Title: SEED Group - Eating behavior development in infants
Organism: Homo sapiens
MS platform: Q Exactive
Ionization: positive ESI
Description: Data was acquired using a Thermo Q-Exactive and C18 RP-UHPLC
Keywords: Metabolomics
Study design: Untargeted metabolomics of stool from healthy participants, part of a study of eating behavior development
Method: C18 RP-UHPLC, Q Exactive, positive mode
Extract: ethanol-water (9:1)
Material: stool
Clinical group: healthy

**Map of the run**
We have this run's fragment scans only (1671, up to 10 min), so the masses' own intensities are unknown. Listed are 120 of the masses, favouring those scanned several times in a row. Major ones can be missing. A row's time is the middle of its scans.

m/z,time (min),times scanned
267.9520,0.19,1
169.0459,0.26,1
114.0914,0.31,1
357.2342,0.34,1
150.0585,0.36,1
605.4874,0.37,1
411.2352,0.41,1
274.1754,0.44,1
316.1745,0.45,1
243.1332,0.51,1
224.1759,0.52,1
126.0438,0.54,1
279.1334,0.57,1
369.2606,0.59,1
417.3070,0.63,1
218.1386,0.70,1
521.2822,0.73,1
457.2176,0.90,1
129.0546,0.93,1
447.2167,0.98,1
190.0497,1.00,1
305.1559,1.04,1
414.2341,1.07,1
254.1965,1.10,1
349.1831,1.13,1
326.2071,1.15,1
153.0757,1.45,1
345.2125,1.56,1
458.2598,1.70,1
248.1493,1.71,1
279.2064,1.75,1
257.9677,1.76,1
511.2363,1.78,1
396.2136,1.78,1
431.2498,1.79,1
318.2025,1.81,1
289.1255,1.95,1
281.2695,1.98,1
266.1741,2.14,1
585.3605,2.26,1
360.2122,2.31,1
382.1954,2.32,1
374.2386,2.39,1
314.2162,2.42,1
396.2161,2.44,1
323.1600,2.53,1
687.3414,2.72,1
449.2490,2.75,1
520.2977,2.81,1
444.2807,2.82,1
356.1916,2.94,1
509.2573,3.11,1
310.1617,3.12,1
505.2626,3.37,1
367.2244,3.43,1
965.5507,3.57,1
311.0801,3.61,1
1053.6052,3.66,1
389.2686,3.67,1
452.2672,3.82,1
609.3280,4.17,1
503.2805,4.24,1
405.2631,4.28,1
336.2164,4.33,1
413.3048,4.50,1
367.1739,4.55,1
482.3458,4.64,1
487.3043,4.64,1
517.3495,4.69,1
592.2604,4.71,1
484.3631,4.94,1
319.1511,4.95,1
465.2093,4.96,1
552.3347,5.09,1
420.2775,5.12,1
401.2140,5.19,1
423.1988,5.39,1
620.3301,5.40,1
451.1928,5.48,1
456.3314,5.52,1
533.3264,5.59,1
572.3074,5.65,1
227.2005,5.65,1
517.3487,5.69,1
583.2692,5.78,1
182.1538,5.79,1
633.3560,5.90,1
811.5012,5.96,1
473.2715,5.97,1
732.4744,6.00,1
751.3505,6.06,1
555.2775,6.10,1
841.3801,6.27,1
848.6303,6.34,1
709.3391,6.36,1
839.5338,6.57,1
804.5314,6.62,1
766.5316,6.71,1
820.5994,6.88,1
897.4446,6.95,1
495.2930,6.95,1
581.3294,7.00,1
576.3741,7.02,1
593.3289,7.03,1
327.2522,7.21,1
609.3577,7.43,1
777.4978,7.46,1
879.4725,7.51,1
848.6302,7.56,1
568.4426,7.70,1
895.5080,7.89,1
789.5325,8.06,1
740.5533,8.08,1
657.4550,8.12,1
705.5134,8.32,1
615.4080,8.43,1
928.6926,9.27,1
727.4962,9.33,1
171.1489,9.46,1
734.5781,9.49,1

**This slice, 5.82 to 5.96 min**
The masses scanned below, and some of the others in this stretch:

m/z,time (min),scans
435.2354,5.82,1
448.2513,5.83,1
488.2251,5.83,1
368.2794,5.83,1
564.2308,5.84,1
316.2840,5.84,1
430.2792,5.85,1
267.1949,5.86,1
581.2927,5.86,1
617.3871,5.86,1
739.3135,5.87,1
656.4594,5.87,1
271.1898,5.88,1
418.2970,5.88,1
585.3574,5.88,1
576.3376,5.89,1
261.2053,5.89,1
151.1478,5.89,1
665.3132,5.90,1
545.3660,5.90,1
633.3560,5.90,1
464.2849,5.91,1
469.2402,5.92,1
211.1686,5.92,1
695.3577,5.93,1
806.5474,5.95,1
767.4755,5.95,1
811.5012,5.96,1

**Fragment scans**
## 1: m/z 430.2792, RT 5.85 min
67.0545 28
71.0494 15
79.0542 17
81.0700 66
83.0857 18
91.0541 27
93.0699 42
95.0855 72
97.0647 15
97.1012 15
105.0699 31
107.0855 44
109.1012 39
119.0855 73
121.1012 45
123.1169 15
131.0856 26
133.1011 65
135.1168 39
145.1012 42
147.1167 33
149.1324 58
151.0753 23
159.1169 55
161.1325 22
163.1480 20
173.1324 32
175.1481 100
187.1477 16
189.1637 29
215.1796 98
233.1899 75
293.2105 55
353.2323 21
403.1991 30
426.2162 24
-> Likely formula C22H36O7 ([M+NH4]+, ion C22H40NO7+).
Annotated peaks: 67.0545 C5H7+; 71.0494 C4H7O+; 79.0542 C6H7+; 81.0700 C6H9+; 83.0857 C6H11+; 91.0541 C7H7+; 93.0699 C7H9+; 95.0855 C7H11+; 97.0647 C6H9O+; 97.1012 C7H13+; 105.0699 C8H9+; 107.0855 C8H11+; 109.1012 C8H13+; 119.0855 C9H11+; 121.1012 C9H13+; 123.1169 C9H15+; 131.0856 C10H11+; 135.1168 C10H15+; 145.1012 C11H13+; 147.1167 C11H15+; 149.1324 C11H17+; 151.0753 C9H11O2+; 159.1169 C12H15+; 161.1325 C12H17+; 163.1480 C12H19+; 173.1324 C13H17+; 175.1481 C13H19+; 187.1477 C14H19+; 189.1637 C14H21+; 215.1796 C16H23+; 233.1899 C16H25O+; 293.2105 C18H29O3+; 353.2323 C20H33O5+ (loss of C2H7NO2)

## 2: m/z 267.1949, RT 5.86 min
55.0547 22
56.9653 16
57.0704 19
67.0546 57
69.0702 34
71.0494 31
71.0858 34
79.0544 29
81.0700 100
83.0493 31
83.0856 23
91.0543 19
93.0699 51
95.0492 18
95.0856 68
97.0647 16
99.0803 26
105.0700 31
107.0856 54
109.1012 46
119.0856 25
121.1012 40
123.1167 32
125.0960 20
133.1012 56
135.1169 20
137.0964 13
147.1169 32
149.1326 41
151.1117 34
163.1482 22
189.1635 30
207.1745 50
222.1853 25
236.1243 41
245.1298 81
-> Losses from the precursor: C2H4O2 to 207.1745. Fragments with one fitting formula: 163.1482 C12H19+, 149.1326 C11H17+, 147.1169 C11H15+, 137.0964 C9H13O+, 135.1169 C10H15+, 123.1167 C9H15+, 121.1012 C9H13+, 119.0856 C9H11+, 109.1012 C8H13+, 107.0856 C8H11+, 105.0700 C8H9+, 95.0856 C7H11+, 93.0699 C7H9+, 91.0543 C7H7+, 83.0856 C6H11+, 81.0700 C6H9+, 79.0544 C6H7+, 71.0858 C5H11+, 71.0494 C4H7O+, 69.0702 C5H9+, 67.0546 C5H7+, 57.0704 C4H9+, 55.0547 C4H7+.

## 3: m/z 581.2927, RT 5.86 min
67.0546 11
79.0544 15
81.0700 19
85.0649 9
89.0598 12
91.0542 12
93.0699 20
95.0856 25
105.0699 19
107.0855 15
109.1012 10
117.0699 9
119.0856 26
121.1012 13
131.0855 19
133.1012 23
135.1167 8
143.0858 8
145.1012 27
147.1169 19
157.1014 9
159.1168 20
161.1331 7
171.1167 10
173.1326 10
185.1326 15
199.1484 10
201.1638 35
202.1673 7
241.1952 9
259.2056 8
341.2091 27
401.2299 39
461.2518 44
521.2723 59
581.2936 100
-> Likely formula C28H46O11 ([M+Na]+, ion C28H46NaO11+). Another ion of the same compound would help confirm this.
Annotated peaks: 67.0546 C5H7+; 79.0544 C6H7+; 81.0700 C6H9+; 85.0649 C5H9O+; 89.0598 C4H9O2+; 91.0542 C7H7+; 93.0699 C7H9+; 95.0856 C7H11+; 105.0699 C8H9+; 107.0855 C8H11+; 109.1012 C8H13+; 117.0699 C9H9+; 119.0856 C9H11+; 121.1012 C9H13+; 131.0855 C10H11+; 135.1167 C10H15+; 143.0858 C11H11+; 145.1012 C11H13+; 147.1169 C11H15+; 157.1014 C12H13+; 159.1168 C12H15+; 161.1331 C12H17+; 171.1167 C13H15+; 173.1326 C13H17+; 185.1326 C14H17+; 199.1484 C15H19+; 201.1638 C15H21+; 241.1952 C18H25+; 259.2056 C18H27O+; 341.2091 C20H30NaO3+; 401.2299 C22H34NaO5+; 521.2723 C26H42NaO9+ (loss of C2H4O2); 581.2936 C28H46NaO11+ (precursor)

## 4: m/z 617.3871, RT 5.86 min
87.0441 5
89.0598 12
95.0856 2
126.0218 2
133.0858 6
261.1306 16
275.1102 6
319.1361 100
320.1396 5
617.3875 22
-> Fragments with one fitting formula: 89.0598 C4H9O2+. Candidate ion formulas, none certain: C36H57O6S+, score 0.17.

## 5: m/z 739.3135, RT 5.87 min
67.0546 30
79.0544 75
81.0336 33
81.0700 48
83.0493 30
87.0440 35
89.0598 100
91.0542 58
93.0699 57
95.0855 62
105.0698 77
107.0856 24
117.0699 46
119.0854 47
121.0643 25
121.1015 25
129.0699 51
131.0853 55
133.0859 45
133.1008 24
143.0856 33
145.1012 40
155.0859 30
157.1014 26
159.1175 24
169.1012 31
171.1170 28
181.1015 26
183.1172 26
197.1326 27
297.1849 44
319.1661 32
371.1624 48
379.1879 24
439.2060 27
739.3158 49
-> Fragments with one fitting formula: 171.1170 C13H15+, 169.1012 C13H13+, 159.1175 C12H15+, 157.1014 C12H13+, 155.0859 C12H11+, 145.1012 C11H13+, 143.0856 C11H11+, 131.0853 C10H11+, 129.0699 C10H9+, 121.1015 C9H13+, 119.0854 C9H11+, 117.0699 C9H9+, 107.0856 C8H11+, 105.0698 C8H9+, 95.0855 C7H11+, 93.0699 C7H9+, 91.0542 C7H7+, 89.0598 C4H9O2+, 87.0440 C4H7O2+, 81.0700 C6H9+, 79.0544 C6H7+, 67.0546 C5H7+. Candidate ion formulas, none certain: C29H56O19P+, score 0.42; C31H51N2O18+, score 0.42; C34H52NaO16+, score 0.09.

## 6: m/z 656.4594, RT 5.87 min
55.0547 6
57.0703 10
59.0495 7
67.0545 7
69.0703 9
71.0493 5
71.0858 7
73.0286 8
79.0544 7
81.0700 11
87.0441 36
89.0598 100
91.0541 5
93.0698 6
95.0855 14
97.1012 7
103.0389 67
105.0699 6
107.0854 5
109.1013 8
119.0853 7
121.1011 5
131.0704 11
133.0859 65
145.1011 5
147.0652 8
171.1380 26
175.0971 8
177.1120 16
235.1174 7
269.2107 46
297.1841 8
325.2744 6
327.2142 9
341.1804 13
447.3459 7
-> Ion formula probably C32H66NO12+. A better scan would help confirm this.
Annotated peaks: 55.0547 C4H7+; 57.0703 C4H9+; 59.0495 C3H7O+; 67.0545 C5H7+; 69.0703 C5H9+; 71.0493 C4H7O+; 71.0858 C5H11+; 73.0286 C3H5O2+; 79.0544 C6H7+; 81.0700 C6H9+; 87.0441 C4H7O2+; 89.0598 C4H9O2+; 91.0541 C7H7+; 93.0698 C7H9+; 95.0855 C7H11+; 97.1012 C7H13+; 103.0389 C4H7O3+; 105.0699 C8H9+; 107.0854 C8H11+; 109.1013 C8H13+; 119.0853 C9H11+; 121.1011 C9H13+; 131.0704 C6H11O3+; 145.1011 C11H13+; 147.0652 C6H11O4+; 171.1380 C10H19O2+; 175.0971 C8H15O4+; 177.1120 C8H17O4+; 235.1174 C10H19O6+; 269.2107 C16H29O3+; 297.1841 C20H25O2+; 325.2744 C20H37O3+; 341.1804 C14H29O9+

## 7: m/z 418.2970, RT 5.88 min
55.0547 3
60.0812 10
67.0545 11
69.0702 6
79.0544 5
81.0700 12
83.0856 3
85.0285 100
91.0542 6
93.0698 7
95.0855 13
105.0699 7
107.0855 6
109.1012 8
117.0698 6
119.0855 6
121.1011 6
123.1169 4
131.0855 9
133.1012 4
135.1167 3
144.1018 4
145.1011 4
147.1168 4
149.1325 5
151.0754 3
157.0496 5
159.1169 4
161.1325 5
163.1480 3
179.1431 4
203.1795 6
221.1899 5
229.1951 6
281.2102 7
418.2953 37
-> Fragments are those of a acylcarnitine. Mass fits CAR 18:5, C25H39NO4, as [M+H]+.
Annotated peaks: 60.0812 C3H10N+; 67.0545 C5H7+; 69.0702 C5H9+; 79.0544 C6H7+; 81.0700 C6H9+; 85.0285 C4H5O2+; 91.0542 C7H7+; 93.0698 C7H9+; 95.0855 C7H11+; 105.0699 C8H9+; 107.0855 C8H11+; 109.1012 C8H13+; 117.0698 C9H9+; 119.0855 C9H11+; 121.1011 C9H13+; 131.0855 C10H11+; 144.1018 C7H14NO2+; 145.1011 C11H13+; 149.1325 C11H17+; 157.0496 C7H9O4+; 161.1325 C12H17+; 203.1795 C15H23+; 221.1899 C15H25O+; 229.1951 C17H25+; 281.2102 C17H29O3+; 418.2953 C25H40NO4+ (precursor)

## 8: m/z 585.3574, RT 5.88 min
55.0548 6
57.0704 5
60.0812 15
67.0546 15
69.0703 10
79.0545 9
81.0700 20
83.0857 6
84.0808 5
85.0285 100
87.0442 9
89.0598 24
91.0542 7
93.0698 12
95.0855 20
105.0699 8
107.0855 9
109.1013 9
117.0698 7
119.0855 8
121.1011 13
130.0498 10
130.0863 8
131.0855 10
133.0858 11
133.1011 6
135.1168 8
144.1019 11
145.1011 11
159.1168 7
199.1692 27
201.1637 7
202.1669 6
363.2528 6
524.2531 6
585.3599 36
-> Fragments with one fitting formula: 159.1168 C12H15+, 145.1011 C11H13+, 135.1168 C10H15+, 131.0855 C10H11+, 130.0498 C5H8NO3+, 121.1011 C9H13+, 119.0855 C9H11+, 117.0698 C9H9+, 109.1013 C8H13+, 107.0855 C8H11+, 105.0699 C8H9+, 95.0855 C7H11+, 93.0698 C7H9+, 91.0542 C7H7+, 89.0598 C4H9O2+, 87.0442 C4H7O2+, 85.0285 C4H5O2+, 84.0808 C5H10N+, 83.0857 C6H11+, 81.0700 C6H9+, 79.0545 C6H7+, 69.0703 C5H9+, 67.0546 C5H7+, 60.0812 C3H10N+, 57.0704 C4H9+, 55.0548 C4H7+.

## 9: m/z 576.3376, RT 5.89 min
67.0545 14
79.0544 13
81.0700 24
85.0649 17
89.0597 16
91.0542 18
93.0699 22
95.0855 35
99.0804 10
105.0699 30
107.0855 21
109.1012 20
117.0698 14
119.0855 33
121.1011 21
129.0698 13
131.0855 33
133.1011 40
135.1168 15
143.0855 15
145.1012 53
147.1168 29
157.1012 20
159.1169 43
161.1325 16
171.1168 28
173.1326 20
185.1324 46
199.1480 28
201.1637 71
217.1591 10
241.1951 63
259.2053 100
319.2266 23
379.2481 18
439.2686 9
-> Comes out with scan 3, and together they fit one molecule, C28H46O11, as [M+Na]+ there and [M+NH4]+ here. That would make the ion C28H50NO11+.
Annotated peaks: 67.0545 C5H7+; 79.0544 C6H7+; 81.0700 C6H9+; 85.0649 C5H9O+; 89.0597 C4H9O2+; 91.0542 C7H7+; 93.0699 C7H9+; 95.0855 C7H11+; 99.0804 C6H11O+; 105.0699 C8H9+; 107.0855 C8H11+; 109.1012 C8H13+; 117.0698 C9H9+; 119.0855 C9H11+; 121.1011 C9H13+; 129.0698 C10H9+; 131.0855 C10H11+; 135.1168 C10H15+; 143.0855 C11H11+; 145.1012 C11H13+; 147.1168 C11H15+; 157.1012 C12H13+; 159.1169 C12H15+; 161.1325 C12H17+; 171.1168 C13H15+; 173.1326 C13H17+; 185.1324 C14H17+; 199.1480 C15H19+; 201.1637 C15H21+; 217.1591 C15H21O+; 241.1951 C18H25+; 259.2053 C18H27O+; 319.2266 C20H31O3+; 379.2481 C22H35O5+; 439.2686 C24H39O7+

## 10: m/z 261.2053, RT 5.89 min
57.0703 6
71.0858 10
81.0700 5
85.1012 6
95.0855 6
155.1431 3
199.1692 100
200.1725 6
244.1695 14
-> Likely 2-(2-hydroxyethoxy)ethyl decanoate, CCCCCCCCCC(=O)OCCOCCO (C14H28O4, [M+H]+). Class: Fatty Acyls.
Possible structures for C14H28O4 [M+H]+ (probability): 2-(2-hydroxyethoxy)ethyl decanoate, CCCCCCCCCC(=O)OCCOCCO, p=0.71; not listed, p=0.29
Annotated peaks: 57.0703 C4H9+ (piece *CCCC); 71.0858 C5H11+ (piece *CCCCC); 81.0700 C6H9+; 85.1012 C6H13+ (piece *CCCCCC); 95.0855 C7H11+; 199.1692 C12H23O2+ (piece *CCOC(=O)CCCCCCCCC)

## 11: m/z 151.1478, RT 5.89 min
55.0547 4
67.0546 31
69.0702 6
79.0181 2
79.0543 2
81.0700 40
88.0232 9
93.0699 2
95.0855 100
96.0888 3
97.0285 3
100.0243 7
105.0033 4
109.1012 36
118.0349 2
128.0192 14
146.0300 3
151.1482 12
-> The ion is C11H19+.
Annotated peaks: 67.0546 C5H7+ (loss of C6H12); 69.0702 C5H9+ (loss of C6H10); 81.0700 C6H9+ (loss of C5H10); 95.0855 C7H11+ (loss of C4H8); 109.1012 C8H13+ (loss of C3H6); 151.1482 C11H19+ (precursor)

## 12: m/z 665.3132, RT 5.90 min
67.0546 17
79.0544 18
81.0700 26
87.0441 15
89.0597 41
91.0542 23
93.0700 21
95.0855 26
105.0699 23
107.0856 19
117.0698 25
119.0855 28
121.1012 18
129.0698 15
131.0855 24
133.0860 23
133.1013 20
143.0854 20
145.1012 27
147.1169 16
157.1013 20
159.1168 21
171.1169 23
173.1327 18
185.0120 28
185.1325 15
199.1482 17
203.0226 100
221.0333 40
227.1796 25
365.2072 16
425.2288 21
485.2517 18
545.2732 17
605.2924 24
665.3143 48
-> Likely formula C32H50O13 ([M+Na]+, ion C32H50NaO13+). Another ion of the same compound would help confirm this.
Annotated peaks: 67.0546 C5H7+; 79.0544 C6H7+; 81.0700 C6H9+; 87.0441 C4H7O2+; 89.0597 C4H9O2+; 91.0542 C7H7+; 93.0700 C7H9+; 95.0855 C7H11+; 105.0699 C8H9+; 107.0856 C8H11+; 117.0698 C9H9+; 119.0855 C9H11+; 121.1012 C9H13+; 129.0698 C10H9+; 131.0855 C10H11+; 143.0854 C11H11+; 145.1012 C11H13+; 147.1169 C11H15+; 157.1013 C12H13+; 159.1168 C12H15+; 171.1169 C13H15+; 173.1327 C13H17+; 185.1325 C14H17+; 199.1482 C15H19+; 227.1796 C17H23+; 365.2072 C22H30NaO3+; 425.2288 C24H34NaO5+; 485.2517 C26H38NaO7+; 605.2924 C30H46NaO11+ (loss of C2H4O2); 665.3143 C32H50NaO13+ (precursor)

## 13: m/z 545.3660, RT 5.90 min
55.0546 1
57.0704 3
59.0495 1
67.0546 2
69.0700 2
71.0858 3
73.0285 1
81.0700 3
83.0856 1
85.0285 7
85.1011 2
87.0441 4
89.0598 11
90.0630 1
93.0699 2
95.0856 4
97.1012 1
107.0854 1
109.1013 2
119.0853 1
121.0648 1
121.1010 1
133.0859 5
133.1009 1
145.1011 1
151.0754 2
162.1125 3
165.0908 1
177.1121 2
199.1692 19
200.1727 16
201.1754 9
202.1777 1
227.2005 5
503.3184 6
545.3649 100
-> Ion formula probably C27H54NaO9+. Another ion of the same compound would help confirm this.
Annotated peaks: 55.0546 C4H7+; 57.0704 C4H9+; 59.0495 C3H7O+; 67.0546 C5H7+; 69.0700 C5H9+; 71.0858 C5H11+; 73.0285 C3H5O2+; 81.0700 C6H9+; 83.0856 C6H11+; 85.0285 C4H5O2+; 85.1011 C6H13+; 87.0441 C4H7O2+; 89.0598 C4H9O2+; 93.0699 C7H9+; 95.0856 C7H11+; 97.1012 C7H13+; 107.0854 C8H11+; 109.1013 C8H13+; 119.0853 C9H11+; 121.0648 C8H9O+; 121.1010 C9H13+; 145.1011 C11H13+; 151.0754 C9H11O2+; 165.0908 C10H13O2+; 177.1121 C8H17O4+; 199.1692 C12H23O2+; 227.2005 C14H27O2+; 503.3184 C24H48NaO9+ (loss of C3H6); 545.3649 C27H54NaO9+ (precursor)

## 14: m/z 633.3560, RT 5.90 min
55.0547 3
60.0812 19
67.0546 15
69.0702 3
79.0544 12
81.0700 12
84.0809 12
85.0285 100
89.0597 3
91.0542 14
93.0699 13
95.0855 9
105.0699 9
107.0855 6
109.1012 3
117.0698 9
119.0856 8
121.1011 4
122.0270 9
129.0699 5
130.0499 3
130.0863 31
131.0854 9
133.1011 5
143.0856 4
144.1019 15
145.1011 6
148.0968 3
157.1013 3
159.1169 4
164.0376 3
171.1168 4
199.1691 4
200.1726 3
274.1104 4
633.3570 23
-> Fragments with one fitting formula: 145.1011 C11H13+, 131.0854 C10H11+, 129.0699 C10H9+, 119.0856 C9H11+, 117.0698 C9H9+, 107.0855 C8H11+, 105.0699 C8H9+, 95.0855 C7H11+, 93.0699 C7H9+, 91.0542 C7H7+, 85.0285 C4H5O2+, 84.0809 C5H10N+, 81.0700 C6H9+, 79.0544 C6H7+, 67.0546 C5H7+, 60.0812 C3H10N+. Candidate ion formulas, none certain: C34H53N2O7S+, score 0.09.

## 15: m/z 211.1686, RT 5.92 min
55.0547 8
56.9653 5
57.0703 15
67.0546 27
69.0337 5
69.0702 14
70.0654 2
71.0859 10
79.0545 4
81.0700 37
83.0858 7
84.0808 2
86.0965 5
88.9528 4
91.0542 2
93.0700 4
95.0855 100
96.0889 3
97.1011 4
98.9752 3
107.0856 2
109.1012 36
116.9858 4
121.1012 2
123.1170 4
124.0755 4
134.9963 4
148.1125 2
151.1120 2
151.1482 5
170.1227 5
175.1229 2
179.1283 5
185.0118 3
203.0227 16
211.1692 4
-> The ion is C13H23O2+.
Annotated peaks: 55.0547 C4H7+; 57.0703 C4H9+; 67.0546 C5H7+; 69.0337 C4H5O+; 69.0702 C5H9+; 71.0859 C5H11+; 79.0545 C6H7+; 81.0700 C6H9+; 83.0858 C6H11+; 93.0700 C7H9+; 95.0855 C7H11+; 97.1011 C7H13+; 109.1012 C8H13+; 123.1170 C9H15+ (loss of C4H8O2); 151.1482 C11H19+ (loss of C2H4O2); 211.1692 C13H23O2+ (precursor)

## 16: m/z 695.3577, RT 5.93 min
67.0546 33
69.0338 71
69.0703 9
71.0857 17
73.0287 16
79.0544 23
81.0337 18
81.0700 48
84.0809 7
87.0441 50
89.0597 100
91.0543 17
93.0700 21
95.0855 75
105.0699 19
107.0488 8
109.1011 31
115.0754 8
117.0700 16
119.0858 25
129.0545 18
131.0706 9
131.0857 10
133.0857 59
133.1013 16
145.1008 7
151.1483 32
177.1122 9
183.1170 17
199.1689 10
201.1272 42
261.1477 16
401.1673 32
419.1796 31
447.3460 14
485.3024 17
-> Fragments with one fitting formula: 151.1483 C11H19+, 145.1008 C11H13+, 131.0857 C10H11+, 131.0706 C6H11O3+, 119.0858 C9H11+, 117.0700 C9H9+, 109.1011 C8H13+, 105.0699 C8H9+, 95.0855 C7H11+, 93.0700 C7H9+, 91.0543 C7H7+, 89.0597 C4H9O2+, 87.0441 C4H7O2+, 84.0809 C5H10N+, 81.0700 C6H9+, 81.0337 C5H5O+, 79.0544 C6H7+, 73.0287 C3H5O2+, 71.0857 C5H11+, 69.0703 C5H9+, 69.0338 C4H5O+, 67.0546 C5H7+.

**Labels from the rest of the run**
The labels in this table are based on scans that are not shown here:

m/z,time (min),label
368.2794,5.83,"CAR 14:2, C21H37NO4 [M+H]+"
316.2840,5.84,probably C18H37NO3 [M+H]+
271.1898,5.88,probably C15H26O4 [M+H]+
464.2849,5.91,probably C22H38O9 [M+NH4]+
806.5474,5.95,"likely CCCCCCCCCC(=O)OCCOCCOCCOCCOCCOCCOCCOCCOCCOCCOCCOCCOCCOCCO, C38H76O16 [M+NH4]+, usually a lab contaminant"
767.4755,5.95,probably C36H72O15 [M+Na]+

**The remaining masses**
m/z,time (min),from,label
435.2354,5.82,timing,probably [M+Na]+ of the molecule that gives 430.2792 (C22H36O7)
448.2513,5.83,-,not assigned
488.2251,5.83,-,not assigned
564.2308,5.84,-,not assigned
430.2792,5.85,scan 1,probably C22H36O7 [M+NH4]+
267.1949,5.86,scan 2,not assigned
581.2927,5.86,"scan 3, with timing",probably [M+Na]+ of the molecule that gives 576.3376 (C28H46O11)
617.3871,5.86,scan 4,not assigned
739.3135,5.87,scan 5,not assigned
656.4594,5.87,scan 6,tentatively C32H66NO12+
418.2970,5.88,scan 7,"CAR 18:5, C25H39NO4 [M+H]+"
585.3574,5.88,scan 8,not assigned
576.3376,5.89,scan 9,probably C28H46O11 [M+NH4]+
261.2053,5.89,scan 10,"likely 2-(2-hydroxyethoxy)ethyl decanoate, C14H28O4 [M+H]+, usually a lab contaminant"
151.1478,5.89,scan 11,C11H19+
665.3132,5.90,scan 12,probably C32H50O13 [M+Na]+
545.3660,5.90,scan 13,tentatively C27H54NaO9+
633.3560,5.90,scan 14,not assigned
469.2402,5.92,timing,probably [M+Na]+ of the molecule that gives 464.2849 (C22H38O9)
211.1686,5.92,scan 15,C13H23O2+
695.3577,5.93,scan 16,not assigned
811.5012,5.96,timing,"probably [M+Na]+ of the molecule that gives 806.5474 (C38H76O16), usually a lab contaminant"

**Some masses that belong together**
- At 5.85 min, 2 masses probably come from one molecule, C22H36O7: 430.2792 [M+NH4]+ and 435.2354 [M+Na]+.
- At 5.89 min, 2 masses probably come from one molecule, C28H46O11: 576.3376 [M+NH4]+ and 581.2927 [M+Na]+.
- At 5.91 min, 2 masses probably come from one molecule, C22H38O9: 464.2849 [M+NH4]+ and 469.2402 [M+Na]+.
- At 5.95 min, 2 masses probably come from one molecule, likely CCCCCCCCCC(=O)OCCOCCOCCOCCOCCOCCOCCOCCOCCOCCOCCOCCOCCOCCO (C38H76O16), usually a lab contaminant: 806.5474 [M+NH4]+ and 811.5012 [M+Na]+.